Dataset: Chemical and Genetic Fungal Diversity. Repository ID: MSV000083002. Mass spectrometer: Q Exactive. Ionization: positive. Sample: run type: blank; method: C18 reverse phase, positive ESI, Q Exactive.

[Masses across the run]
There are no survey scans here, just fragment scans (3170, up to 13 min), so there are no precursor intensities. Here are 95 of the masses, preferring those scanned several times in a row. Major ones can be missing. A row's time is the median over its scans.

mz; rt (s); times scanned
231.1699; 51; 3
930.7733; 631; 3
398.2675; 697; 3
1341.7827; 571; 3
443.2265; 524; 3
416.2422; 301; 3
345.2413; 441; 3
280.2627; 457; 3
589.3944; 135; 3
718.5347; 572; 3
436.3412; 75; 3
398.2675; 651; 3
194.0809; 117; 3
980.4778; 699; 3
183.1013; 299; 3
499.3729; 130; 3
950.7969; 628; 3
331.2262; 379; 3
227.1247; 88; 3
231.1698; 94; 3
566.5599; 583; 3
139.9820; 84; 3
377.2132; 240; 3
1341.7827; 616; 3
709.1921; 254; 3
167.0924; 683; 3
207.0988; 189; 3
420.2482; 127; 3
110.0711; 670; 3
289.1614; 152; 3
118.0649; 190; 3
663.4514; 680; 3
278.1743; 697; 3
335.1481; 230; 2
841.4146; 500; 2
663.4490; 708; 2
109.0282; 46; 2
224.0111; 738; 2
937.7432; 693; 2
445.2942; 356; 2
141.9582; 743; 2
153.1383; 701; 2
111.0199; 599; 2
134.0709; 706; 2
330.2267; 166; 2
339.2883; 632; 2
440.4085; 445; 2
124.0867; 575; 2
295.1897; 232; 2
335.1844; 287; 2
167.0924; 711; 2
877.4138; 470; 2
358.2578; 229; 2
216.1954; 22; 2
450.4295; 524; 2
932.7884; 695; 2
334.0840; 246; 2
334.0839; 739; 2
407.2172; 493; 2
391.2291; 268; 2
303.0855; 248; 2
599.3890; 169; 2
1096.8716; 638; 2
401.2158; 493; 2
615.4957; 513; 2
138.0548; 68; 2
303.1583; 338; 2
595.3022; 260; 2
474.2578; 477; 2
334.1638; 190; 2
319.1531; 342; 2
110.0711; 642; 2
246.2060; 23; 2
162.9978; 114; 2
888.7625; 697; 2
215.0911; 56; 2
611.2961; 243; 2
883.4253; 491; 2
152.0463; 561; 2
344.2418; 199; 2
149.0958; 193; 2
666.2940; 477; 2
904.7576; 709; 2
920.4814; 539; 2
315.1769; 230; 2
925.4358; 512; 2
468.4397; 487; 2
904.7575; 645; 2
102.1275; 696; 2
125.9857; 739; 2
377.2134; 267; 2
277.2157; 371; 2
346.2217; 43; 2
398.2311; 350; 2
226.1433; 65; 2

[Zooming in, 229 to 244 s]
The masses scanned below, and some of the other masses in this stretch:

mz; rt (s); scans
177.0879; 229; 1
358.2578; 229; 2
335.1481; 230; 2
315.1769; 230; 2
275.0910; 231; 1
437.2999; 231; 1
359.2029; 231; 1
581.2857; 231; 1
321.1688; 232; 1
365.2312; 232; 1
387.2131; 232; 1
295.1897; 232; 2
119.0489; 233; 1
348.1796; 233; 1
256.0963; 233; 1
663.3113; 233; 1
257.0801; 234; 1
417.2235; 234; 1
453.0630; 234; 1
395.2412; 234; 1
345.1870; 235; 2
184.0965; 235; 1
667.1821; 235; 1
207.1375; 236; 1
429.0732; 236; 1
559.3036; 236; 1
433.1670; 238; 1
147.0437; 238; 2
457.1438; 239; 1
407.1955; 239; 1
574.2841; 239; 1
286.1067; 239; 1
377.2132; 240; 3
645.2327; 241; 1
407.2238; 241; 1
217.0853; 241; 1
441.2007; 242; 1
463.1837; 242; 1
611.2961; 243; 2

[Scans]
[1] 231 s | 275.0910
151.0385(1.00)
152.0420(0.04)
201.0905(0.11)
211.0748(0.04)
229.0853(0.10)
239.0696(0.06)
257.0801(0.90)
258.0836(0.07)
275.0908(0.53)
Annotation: Ion formula C15H15O5+; adduct and structure open. Confidence 1.00.
Peaks: 151.0385 = C8H7O3+ loss of C7H8O2 | 201.0905 = C13H13O2+ loss of C2H2O3 | 229.0853 = C14H13O3+ loss of CH2O2 | 239.0696 = C15H11O3+ loss of 2 H2O | 257.0801 = C15H13O4+ loss of H2O | 275.0908 = C15H15O5+ precursor

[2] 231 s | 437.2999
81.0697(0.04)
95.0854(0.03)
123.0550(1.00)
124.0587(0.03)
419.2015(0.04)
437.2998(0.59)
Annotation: Fragments with one fitting formula: 123.0550 C6H7N2O+. Tentative formulas, best first: C24H41N2O5+ 0.89. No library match.

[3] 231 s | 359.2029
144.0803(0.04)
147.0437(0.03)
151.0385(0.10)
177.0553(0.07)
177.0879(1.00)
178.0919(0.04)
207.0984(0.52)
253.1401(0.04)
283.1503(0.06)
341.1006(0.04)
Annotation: Ion formula C14H27N6O5+; adduct and structure open. Confidence 0.97. Likely class: Organonitrogen compounds.
Peaks: 144.0803 = C10H10N+ | 151.0385 = C8H7O3+ | 177.0879 = C7H9N6+ | 283.1503 = C11H19N6O3+ loss of C3H8O2

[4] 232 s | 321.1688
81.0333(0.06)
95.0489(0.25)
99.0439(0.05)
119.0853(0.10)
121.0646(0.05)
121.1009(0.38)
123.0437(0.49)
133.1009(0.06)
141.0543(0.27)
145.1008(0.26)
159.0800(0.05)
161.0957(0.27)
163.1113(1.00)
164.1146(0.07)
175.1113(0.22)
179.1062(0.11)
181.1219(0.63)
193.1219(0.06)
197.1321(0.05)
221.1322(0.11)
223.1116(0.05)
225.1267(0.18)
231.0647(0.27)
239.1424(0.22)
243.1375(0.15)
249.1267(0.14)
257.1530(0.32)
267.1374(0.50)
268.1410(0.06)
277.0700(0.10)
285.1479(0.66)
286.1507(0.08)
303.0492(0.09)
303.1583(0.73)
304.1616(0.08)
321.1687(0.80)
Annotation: Ion C18H25O5+, likely [M+H]+ of C18H24O5; structure open. Confidence 0.97.
Peaks: 81.0333 = C5H5O+ | 95.0489 = C6H7O+ | 99.0439 = C5H7O2+ | 119.0853 = C9H11+ | 121.0646 = C8H9O+ | 121.1009 = C9H13+ | 123.0437 = C7H7O2+ loss of C11H18O3 | 133.1009 = C10H13+ loss of C8H12O5 | 141.0543 = C7H9O3+ loss of C11H16O2 | 145.1008 = C11H13+ loss of C7H12O5 | 159.0800 = C11H11O+ loss of C7H14O4 | 161.0957 = C11H13O+ loss of C7H12O4 | 163.1113 = C11H15O+ loss of C7H10O4 | 175.1113 = C12H15O+ loss of C6H10O4 | 179.1062 = C11H15O2+ loss of C7H10O3 | 181.1219 = C11H17O2+ loss of C7H8O3 | 193.1219 = C12H17O2+ loss of C6H8O3 | 197.1321 = C15H17+ loss of C3H8O5 | 221.1322 = C17H17+ | 223.1116 = C16H15O+ | 225.1267 = C16H17O+ | 239.1424 = C17H19O+ | 243.1375 = C16H19O2+ loss of C2H6O3 | 249.1267 = C18H17O+ | 257.1530 = C17H21O2+ loss of CH2O2 + H2O | 267.1374 = C18H19O2+ loss of 3 H2O | 285.1479 = C18H21O3+ loss of 2 H2O | 303.1583 = C18H23O4+ loss of H2O | 321.1687 = C18H25O5+ precursor
Candidates for C18H24O5 [M+H]+, with the chance of each: CC12CCC3C(CCC4(O)C(O)C(=O)C=CC34O)C1CCC2=O, p=0.04 | Tricycloalternarene L, CC(CCC(=O)O)C1=CCC2(C)OC3=C(CC12)C(=O)CCC3O, p=0.03 | Tricycloalternarene a, CC(CCC(=O)O)C1=CCC2(C)OC3=C(CC12)C(=O)C(O)CC3, p=0.03 | none of these, p=0.90

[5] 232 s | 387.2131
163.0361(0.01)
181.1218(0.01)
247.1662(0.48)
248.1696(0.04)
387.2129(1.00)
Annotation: Ion C21H32NaO5+, likely [M+Na]+ of C21H32O5; structure open. Confidence 0.98.
Peaks: 247.1662 = C14H24NaO2+ loss of C7H8O3 | 387.2129 = C21H32NaO5+ precursor
Candidates for C21H32O5 [M+Na]+, with the chance of each: Talarolutin B, CC1CC(=O)C2=C(O1)OC1(C)CCC3C(C)(C)C(O)CC(O)C3(C)C1C2, p=0.22 | Tricycloalternarene 6a, CC(CCC(O)C(C)(C)O)C1=CCC2(C)OC3=C(CC12)C(=O)CCC3O, p=0.11 | Tricycloalternarene E, CC(CO)CCCC(C)C1=CCC2(C)OC3=C(CC12O)C(=O)C(O)CC3, p=0.11 | Tricycloalternarene 6b, CC(CCC(O)C(C)(C)O)C1=CCC2(C)OC3=C(CC12)C(=O)C(O)CC3, p=0.08 | none of these, p=0.48

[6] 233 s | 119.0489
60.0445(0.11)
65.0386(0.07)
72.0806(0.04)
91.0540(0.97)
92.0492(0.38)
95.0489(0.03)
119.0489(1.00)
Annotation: Ion formula C8H7O+; adduct and structure open. Possibly formed in the source. Confidence 0.99.
Peaks: 65.0386 = C5H5+ loss of C3H2O | 91.0540 = C7H7+ loss of CO | 119.0489 = C8H7O+ precursor

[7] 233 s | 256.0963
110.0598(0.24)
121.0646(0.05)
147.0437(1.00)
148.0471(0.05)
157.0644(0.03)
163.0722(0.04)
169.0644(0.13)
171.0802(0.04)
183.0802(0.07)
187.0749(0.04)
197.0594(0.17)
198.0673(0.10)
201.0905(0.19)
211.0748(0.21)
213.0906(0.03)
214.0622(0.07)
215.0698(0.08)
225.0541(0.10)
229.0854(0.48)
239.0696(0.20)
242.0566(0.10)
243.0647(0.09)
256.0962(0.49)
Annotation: Ion formula C15H14NO3+; adduct and structure open. Confidence 1.00.
Peaks: 110.0598 = C6H8NO+ loss of C9H6O2 | 121.0646 = C8H9O+ loss of C7H5NO2 | 147.0437 = C9H7O2+ loss of C6H7NO | 169.0644 = C12H9O+ loss of C3H5NO2 | 183.0802 = C13H11O+ loss of C2H3NO2 | 187.0749 = C12H11O2+ loss of C3H3NO | 197.0594 = C13H9O2+ loss of C2H5NO | 198.0673 = C13H10O2+• | 201.0905 = C13H13O2+ loss of C2HNO | 211.0748 = C14H11O2+ loss of CH3NO | 215.0698 = C13H11O3+ loss of C2H3N | 225.0541 = C14H9O3+ loss of CH5N | 229.0854 = C14H13O3+ loss of HCN | 239.0696 = C15H11O3+ loss of NH3 | 256.0962 = C15H14NO3+ precursor

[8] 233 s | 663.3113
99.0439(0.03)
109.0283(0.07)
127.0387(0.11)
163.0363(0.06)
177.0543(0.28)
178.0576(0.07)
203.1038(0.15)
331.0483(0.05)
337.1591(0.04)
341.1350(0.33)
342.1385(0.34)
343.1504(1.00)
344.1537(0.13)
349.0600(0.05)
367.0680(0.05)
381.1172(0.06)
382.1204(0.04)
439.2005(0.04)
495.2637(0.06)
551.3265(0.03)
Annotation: Comes out with scan 4, and together they fit one molecule, C18H24O5, as [M+H]+ there and [2M+Na]+ here. So this ion is probably C36H48NaO10+.
Peaks: 109.0283 = C6H5O2+ | 127.0387 = C6H7O3+ | 163.0363 = C7H8NaO3+ | 177.0543 = C10H9O3+ | 203.1038 = C11H16NaO2+ | 341.1350 = C18H22NaO5+ | 343.1504 = C18H24NaO5+ | 381.1172 = C18H21O9+

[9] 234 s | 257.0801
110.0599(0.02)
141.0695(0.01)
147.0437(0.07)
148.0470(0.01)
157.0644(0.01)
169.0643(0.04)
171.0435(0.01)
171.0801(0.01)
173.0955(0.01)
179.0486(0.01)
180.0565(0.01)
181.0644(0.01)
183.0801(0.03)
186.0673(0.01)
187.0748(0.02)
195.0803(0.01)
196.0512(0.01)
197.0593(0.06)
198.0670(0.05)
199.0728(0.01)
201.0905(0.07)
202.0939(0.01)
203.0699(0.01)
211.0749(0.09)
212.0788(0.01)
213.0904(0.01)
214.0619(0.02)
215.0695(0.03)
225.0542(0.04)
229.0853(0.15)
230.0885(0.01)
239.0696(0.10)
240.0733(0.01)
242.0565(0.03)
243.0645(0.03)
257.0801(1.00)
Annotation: Ion formula C15H13O4+; adduct and structure open. Confidence 1.00.
Peaks: 141.0695 = C11H9+ loss of C4H4O4 | 147.0437 = C9H7O2+ loss of C6H6O2 | 157.0644 = C11H9O+ loss of C4H4O3 | 169.0643 = C12H9O+ loss of C3H4O3 | 171.0435 = C11H7O2+ loss of C4H6O2 | 171.0801 = C12H11O+ loss of C3H2O3 | 181.0644 = C13H9O+ loss of C2H4O3 | 183.0801 = C13H11O+ loss of C2H2O3 | 187.0748 = C12H11O2+ loss of C3H2O2 | 195.0803 = C14H11O+ loss of CH2O3 | 197.0593 = C13H9O2+ loss of C2H4O2 | 198.0670 = C13H10O2+• | 201.0905 = C13H13O2+ loss of C2O2 | 203.0699 = C12H11O3+ loss of C3H2O | 211.0749 = C14H11O2+ loss of CH2O2 | 213.0904 = C14H13O2+ loss of CO2 | 214.0619 = C13H10O3+• | 215.0695 = C13H11O3+ loss of C2H2O | 225.0542 = C14H9O3+ loss of CH4O | 229.0853 = C14H13O3+ loss of CO | 239.0696 = C15H11O3+ loss of H2O | 242.0565 = C14H10O4+• | 243.0645 = C14H11O4+ loss of CH2 | 257.0801 = C15H13O4+ precursor

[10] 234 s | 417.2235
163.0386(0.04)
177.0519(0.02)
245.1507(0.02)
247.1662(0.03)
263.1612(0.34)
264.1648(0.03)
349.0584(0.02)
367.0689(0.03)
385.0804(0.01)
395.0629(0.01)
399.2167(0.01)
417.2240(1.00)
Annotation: Ion C22H34NaO6+, likely [M+Na]+ of C22H34O6; structure open. Confidence 0.94. Likely class: Prenol lipids.
Peaks: 163.0386 = C9H7O3+ | 177.0519 = C8H10NaO3+ | 245.1507 = C14H22NaO2+ loss of C8H12O4 | 247.1662 = C14H24NaO2+ loss of C8H10O4 | 263.1612 = C14H24NaO3+ loss of C8H10O3 | 417.2240 = C22H34NaO6+ precursor
Candidates for C22H34O6 [M+Na]+, with the chance of each: Guignardone W, COC1CC(O)C2=C(CC3C(C(C)=CCC(O)C(C)(C)O)CCC3(C)O2)C1=O, p=0.15 | none of these, p=0.85

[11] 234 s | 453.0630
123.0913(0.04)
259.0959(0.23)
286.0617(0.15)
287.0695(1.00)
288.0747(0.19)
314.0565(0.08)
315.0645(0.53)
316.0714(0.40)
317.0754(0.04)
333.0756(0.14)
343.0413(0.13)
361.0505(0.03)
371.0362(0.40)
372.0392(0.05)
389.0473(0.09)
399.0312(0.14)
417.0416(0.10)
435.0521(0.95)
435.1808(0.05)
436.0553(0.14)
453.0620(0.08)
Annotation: Ion C23H17O8S+, likely [M+H]+ of C23H16O8S; structure open. Confidence 0.78.
Peaks: 286.0617 = C19H10O3+• | 287.0695 = C19H11O3+ loss of C4H6O5S | 315.0645 = C20H11O4+ loss of C3H6O4S | 316.0714 = C20H12O4+• | 333.0756 = C20H13O5+ loss of C3H4O3S | 343.0413 = C21H11O3S+ loss of C2H6O5 | 389.0473 = C22H13O5S+ loss of CH2O2 + H2O | 417.0416 = C23H13O6S+ loss of 2 H2O | 435.0521 = C23H15O7S+ loss of H2O | 453.0620 = C23H17O8S+ precursor

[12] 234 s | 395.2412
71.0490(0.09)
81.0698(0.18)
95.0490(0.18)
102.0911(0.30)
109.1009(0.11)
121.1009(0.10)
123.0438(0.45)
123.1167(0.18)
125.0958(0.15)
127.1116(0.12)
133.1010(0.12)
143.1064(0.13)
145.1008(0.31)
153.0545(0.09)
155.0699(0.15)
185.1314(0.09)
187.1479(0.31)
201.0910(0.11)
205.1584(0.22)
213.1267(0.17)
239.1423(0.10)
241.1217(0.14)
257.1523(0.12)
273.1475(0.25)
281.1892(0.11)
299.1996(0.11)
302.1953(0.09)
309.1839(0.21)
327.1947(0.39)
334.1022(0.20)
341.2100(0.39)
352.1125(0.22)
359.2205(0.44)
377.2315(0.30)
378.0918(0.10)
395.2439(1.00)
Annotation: Elutes with scan 10, and together they fit one molecule, C22H34O6, as [M+Na]+ there and [M+H]+ here. From this scan alone: Neutral losses: H2O to 377.2315, 2 H2O to 359.2205, 3 H2O to 341.2100. Fragments with one fitting formula: 155.0699 C8H11O3+, 153.0545 C8H9O3+, 145.1008 C11H13+, 143.1064 C8H15O2+, 133.1010 C10H13+, 127.1116 C8H15O+, 125.0958 C8H13O+, 123.1167 C9H15+, 123.0438 C7H7O2+, 121.1009 C9H13+, 109.1009 C8H13+, 102.0911 C5H12NO+, 95.0490 C6H7O+, 81.0698 C6H9+, 71.0490 C4H7O+. No formula scored well. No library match.

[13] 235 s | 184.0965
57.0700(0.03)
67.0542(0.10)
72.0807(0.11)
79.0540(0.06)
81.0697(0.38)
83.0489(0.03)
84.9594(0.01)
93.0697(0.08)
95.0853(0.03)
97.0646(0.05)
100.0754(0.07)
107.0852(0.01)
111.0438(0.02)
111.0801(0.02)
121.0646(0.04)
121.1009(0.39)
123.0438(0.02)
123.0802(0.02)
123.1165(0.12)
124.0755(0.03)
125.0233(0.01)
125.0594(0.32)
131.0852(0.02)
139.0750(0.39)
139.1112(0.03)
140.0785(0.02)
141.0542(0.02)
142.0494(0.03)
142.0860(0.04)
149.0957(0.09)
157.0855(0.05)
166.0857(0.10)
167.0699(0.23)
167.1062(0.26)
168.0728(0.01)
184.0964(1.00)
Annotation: Ion C9H14NO3+, likely [M+H]+ of C9H13NO3; structure open. Confidence 0.91.
Peaks: 57.0700 = C4H9+ loss of C5H5NO3 | 67.0542 = C5H7+ loss of C4H7NO3 | 72.0807 = C4H10N+ loss of C5H4O3 | 79.0540 = C6H7+ loss of C3H7NO3 | 81.0697 = C6H9+ loss of C3H5NO3 | 83.0489 = C5H7O+ loss of C4H7NO2 | 93.0697 = C7H9+ loss of C2H5NO3 | 95.0853 = C7H11+ loss of C2H3NO3 | 97.0646 = C6H9O+ loss of C3H5NO2 | 100.0754 = C5H10NO+ loss of C4H4O2 | 111.0438 = C6H7O2+ loss of C3H7NO | 111.0801 = C7H11O+ loss of C2H3NO2 | 121.0646 = C8H9O+ loss of CH5NO2 | 123.0438 = C7H7O2+ loss of C2H7NO | 123.0802 = C8H11O+ loss of CH3NO2 | 124.0755 = C7H10NO+ loss of C2H4O2 | 125.0594 = C7H9O2+ loss of C2H5NO | 139.0750 = C8H11O2+ loss of CH3NO | 141.0542 = C7H9O3+ loss of C2H5N | 142.0494 = C6H8NO3+ loss of C3H6 | 142.0860 = C7H12NO2+ loss of C2H2O | 157.0855 = C8H13O3+ loss of HCN | 166.0857 = C9H12NO2+ loss of H2O | 167.0699 = C9H11O3+ loss of NH3 | 184.0964 = C9H14NO3+ precursor
Candidates for C9H13NO3 [M+H]+, with the chance of each: 3-Aipta, CC(=O)C1=C(O)C(C(C)C)NC1=O, p=0.20 | none of these, p=0.80

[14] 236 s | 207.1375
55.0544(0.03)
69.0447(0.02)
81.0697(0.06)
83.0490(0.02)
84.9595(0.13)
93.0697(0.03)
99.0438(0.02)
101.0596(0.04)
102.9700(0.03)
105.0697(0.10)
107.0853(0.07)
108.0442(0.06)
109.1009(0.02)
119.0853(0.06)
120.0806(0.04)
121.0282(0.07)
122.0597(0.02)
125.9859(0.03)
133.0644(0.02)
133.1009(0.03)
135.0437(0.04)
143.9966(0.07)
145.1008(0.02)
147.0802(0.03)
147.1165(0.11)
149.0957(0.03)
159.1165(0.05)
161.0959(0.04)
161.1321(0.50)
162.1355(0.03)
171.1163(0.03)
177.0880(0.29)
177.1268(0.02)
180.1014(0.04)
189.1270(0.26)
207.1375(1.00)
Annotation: Ion formula C13H19O2+; adduct and structure open. Confidence 1.00.
Peaks: 55.0544 = C4H7+ loss of C9H12O2 | 81.0697 = C6H9+ loss of C7H10O2 | 93.0697 = C7H9+ loss of C6H10O2 | 99.0438 = C5H7O2+ loss of C8H12 | 101.0596 = C5H9O2+ loss of C8H10 | 105.0697 = C8H9+ loss of C5H10O2 | 107.0853 = C8H11+ loss of C5H8O2 | 109.1009 = C8H13+ loss of C5H6O2 | 119.0853 = C9H11+ loss of C4H8O2 | 121.0282 = C7H5O2+ loss of C6H14 | 133.1009 = C10H13+ loss of C3H6O2 | 135.0437 = C8H7O2+ loss of C5H12 | 147.0802 = C10H11O+ loss of C3H8O | 147.1165 = C11H15+ loss of C2H4O2 | 149.0957 = C10H13O+ loss of C3H6O | 159.1165 = C12H15+ loss of CH4O2 | 161.0959 = C11H13O+ loss of C2H6O | 161.1321 = C12H17+ loss of CH2O2 | 171.1163 = C13H15+ loss of 2 H2O | 189.1270 = C13H17O+ loss of H2O | 207.1375 = C13H19O2+ precursor

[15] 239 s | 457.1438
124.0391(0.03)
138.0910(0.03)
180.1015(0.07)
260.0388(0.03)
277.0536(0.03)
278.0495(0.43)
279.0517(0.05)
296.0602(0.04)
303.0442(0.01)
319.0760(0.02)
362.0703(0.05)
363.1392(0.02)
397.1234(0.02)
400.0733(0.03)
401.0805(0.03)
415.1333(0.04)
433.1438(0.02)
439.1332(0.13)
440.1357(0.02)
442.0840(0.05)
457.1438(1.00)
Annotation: Formula only (level 4): C19H24N2O11, [M+H]+.
Peaks: 124.0391 = C6H6NO2+ | 138.0910 = C8H12NO+ | 180.1015 = C10H14NO2+ | 260.0388 = C9H10NO8+ loss of C10H15NO3 | 278.0495 = C9H12NO9+ loss of C10H13NO2 | 296.0602 = C9H14NO10+ loss of C10H11NO | 319.0760 = C11H15N2O9+ loss of C8H10O2 | 362.0703 = C13H16NO11+ loss of C6H9N | 397.1234 = C17H21N2O9+ loss of C2H4O2 | 401.0805 = C15H17N2O11+ loss of C4H8 | 415.1333 = C17H23N2O10+ loss of C2H2O | 439.1332 = C19H23N2O10+ loss of H2O | 457.1438 = C19H25N2O11+ precursor

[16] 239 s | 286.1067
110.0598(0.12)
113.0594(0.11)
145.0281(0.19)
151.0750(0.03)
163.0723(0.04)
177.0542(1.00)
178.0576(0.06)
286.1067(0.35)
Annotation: Ion C16H16NO4+, likely [M+H]+ of C16H15NO4; structure open. Confidence 1.00. Likely class: Cinnamic acids and derivatives.
Peaks: 110.0598 = C6H8NO+ loss of C10H8O3 | 113.0594 = C6H9O2+ loss of C10H7NO2 | 145.0281 = C9H5O2+ loss of C7H11NO2 | 177.0542 = C10H9O3+ loss of C6H7NO | 286.1067 = C16H16NO4+ precursor

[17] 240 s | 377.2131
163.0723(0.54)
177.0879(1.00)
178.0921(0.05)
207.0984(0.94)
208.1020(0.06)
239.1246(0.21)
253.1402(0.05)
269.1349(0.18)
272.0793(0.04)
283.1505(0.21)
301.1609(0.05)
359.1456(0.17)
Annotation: [M+H]+ of C14H28N6O6; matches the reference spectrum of COCN(CO)c1nc(N(COC)COC)nc(N(COC)COC)n1.
Peaks: 163.0723 = C6H7N6+ | 177.0879 = C7H9N6+ | 207.0984 = C8H11N6O+ | 283.1505 = C11H19N6O3+ | 301.1609 = C11H21N6O4+ loss of C3H8O2

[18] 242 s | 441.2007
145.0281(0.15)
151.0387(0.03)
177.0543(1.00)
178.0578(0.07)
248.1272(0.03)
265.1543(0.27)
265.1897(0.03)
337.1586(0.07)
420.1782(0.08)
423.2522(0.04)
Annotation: Tentative: Diferuloyl putrescine (C24H28N2O6, [M+H]+), COc1cc(C=CC(=O)NCCCCNC(=O)C=Cc2ccc(O)c(OC)c2)ccc1O, or a close isomer. Belongs to Phenols.
Peaks: 145.0281 = C9H5O2+ | 177.0543 = C10H9O3+ | 248.1272 = C14H18NO3+ loss of C10H11NO3 | 265.1543 = C14H21N2O3+ loss of C10H8O3

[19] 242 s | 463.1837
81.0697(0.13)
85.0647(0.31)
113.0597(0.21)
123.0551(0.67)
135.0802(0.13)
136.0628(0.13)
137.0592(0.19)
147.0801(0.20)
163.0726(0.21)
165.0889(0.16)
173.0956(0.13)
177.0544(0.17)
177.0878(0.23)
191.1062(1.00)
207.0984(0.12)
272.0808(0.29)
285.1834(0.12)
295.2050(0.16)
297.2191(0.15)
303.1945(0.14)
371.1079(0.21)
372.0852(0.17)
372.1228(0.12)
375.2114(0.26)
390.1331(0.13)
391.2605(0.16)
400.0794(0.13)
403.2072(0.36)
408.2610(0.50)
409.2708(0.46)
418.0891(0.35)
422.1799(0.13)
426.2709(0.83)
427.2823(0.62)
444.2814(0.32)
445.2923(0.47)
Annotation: Elutes with scan 18, and the two masses fit one molecule, C24H28N2O6, as [M+H]+ there and [M+Na]+ here. So this ion is probably C24H28N2NaO6+.

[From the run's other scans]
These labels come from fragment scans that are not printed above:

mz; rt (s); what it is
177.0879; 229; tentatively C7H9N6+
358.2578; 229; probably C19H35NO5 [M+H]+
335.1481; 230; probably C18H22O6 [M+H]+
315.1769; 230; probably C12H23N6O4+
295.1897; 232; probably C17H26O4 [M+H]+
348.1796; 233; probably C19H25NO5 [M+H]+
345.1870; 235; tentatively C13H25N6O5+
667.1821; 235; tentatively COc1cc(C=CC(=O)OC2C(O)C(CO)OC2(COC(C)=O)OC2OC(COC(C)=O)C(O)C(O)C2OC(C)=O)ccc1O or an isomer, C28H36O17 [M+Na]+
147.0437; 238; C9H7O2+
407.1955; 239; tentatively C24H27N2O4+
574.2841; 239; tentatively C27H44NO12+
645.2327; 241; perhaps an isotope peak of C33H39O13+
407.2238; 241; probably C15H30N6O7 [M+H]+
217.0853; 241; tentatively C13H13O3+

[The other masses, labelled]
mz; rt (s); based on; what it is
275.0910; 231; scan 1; C15H15O5+
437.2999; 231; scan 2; not assigned
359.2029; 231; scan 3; C14H27N6O5+
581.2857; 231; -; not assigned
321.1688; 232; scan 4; probably C18H24O5 [M+H]+
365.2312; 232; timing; probably [M+H]+ of the molecule that gives 387.2131 (C21H32O5)
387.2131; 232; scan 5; probably C21H32O5 [M+Na]+
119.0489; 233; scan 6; C8H7O+
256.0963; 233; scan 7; C15H14NO3+
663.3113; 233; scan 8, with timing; probably [2M+Na]+ of the molecule that gives 321.1688 (C18H24O5)
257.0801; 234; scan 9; C15H13O4+
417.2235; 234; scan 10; probably C22H34O6 [M+Na]+
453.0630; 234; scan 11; probably C23H16O8S [M+H]+
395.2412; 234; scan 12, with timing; probably [M+H]+ of the molecule that gives 417.2235 (C22H34O6)
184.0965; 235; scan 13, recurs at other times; probably C9H13NO3 [M+H]+ (perhaps background, or a peak's tail)
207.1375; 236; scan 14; C13H19O2+
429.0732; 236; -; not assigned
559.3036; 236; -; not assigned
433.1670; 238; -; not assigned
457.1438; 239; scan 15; probably C19H24N2O11 [M+H]+
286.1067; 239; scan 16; probably C16H15NO4 [M+H]+
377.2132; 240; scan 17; putatively COCN(CO)c1nc(N(COC)COC)nc(N(COC)COC)n1, C14H28N6O6 [M+H]+, usually a lab contaminant
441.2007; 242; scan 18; tentatively Diferuloyl putrescine or an isomer, C24H28N2O6 [M+H]+
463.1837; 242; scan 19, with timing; probably [M+Na]+ of the molecule that gives 441.2007 (tentatively Diferuloyl putrescine or an isomer)
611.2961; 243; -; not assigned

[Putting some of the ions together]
- At 232 s, 2 masses probably come from one molecule, C18H24O5: 321.1688 [M+H]+ and 663.3113 [2M+Na]+.
- At 232 s, 2 masses probably come from one molecule, C21H32O5: 387.2131 [M+Na]+ and 365.2312 [M+H]+.
- At 234 s, 2 masses probably come from one molecule, C22H34O6: 417.2235 [M+Na]+ and 395.2412 [M+H]+.
- At 242 s, 2 masses probably come from one molecule, tentatively Diferuloyl putrescine or an isomer (C24H28N2O6): 441.2007 [M+H]+ and 463.1837 [M+Na]+.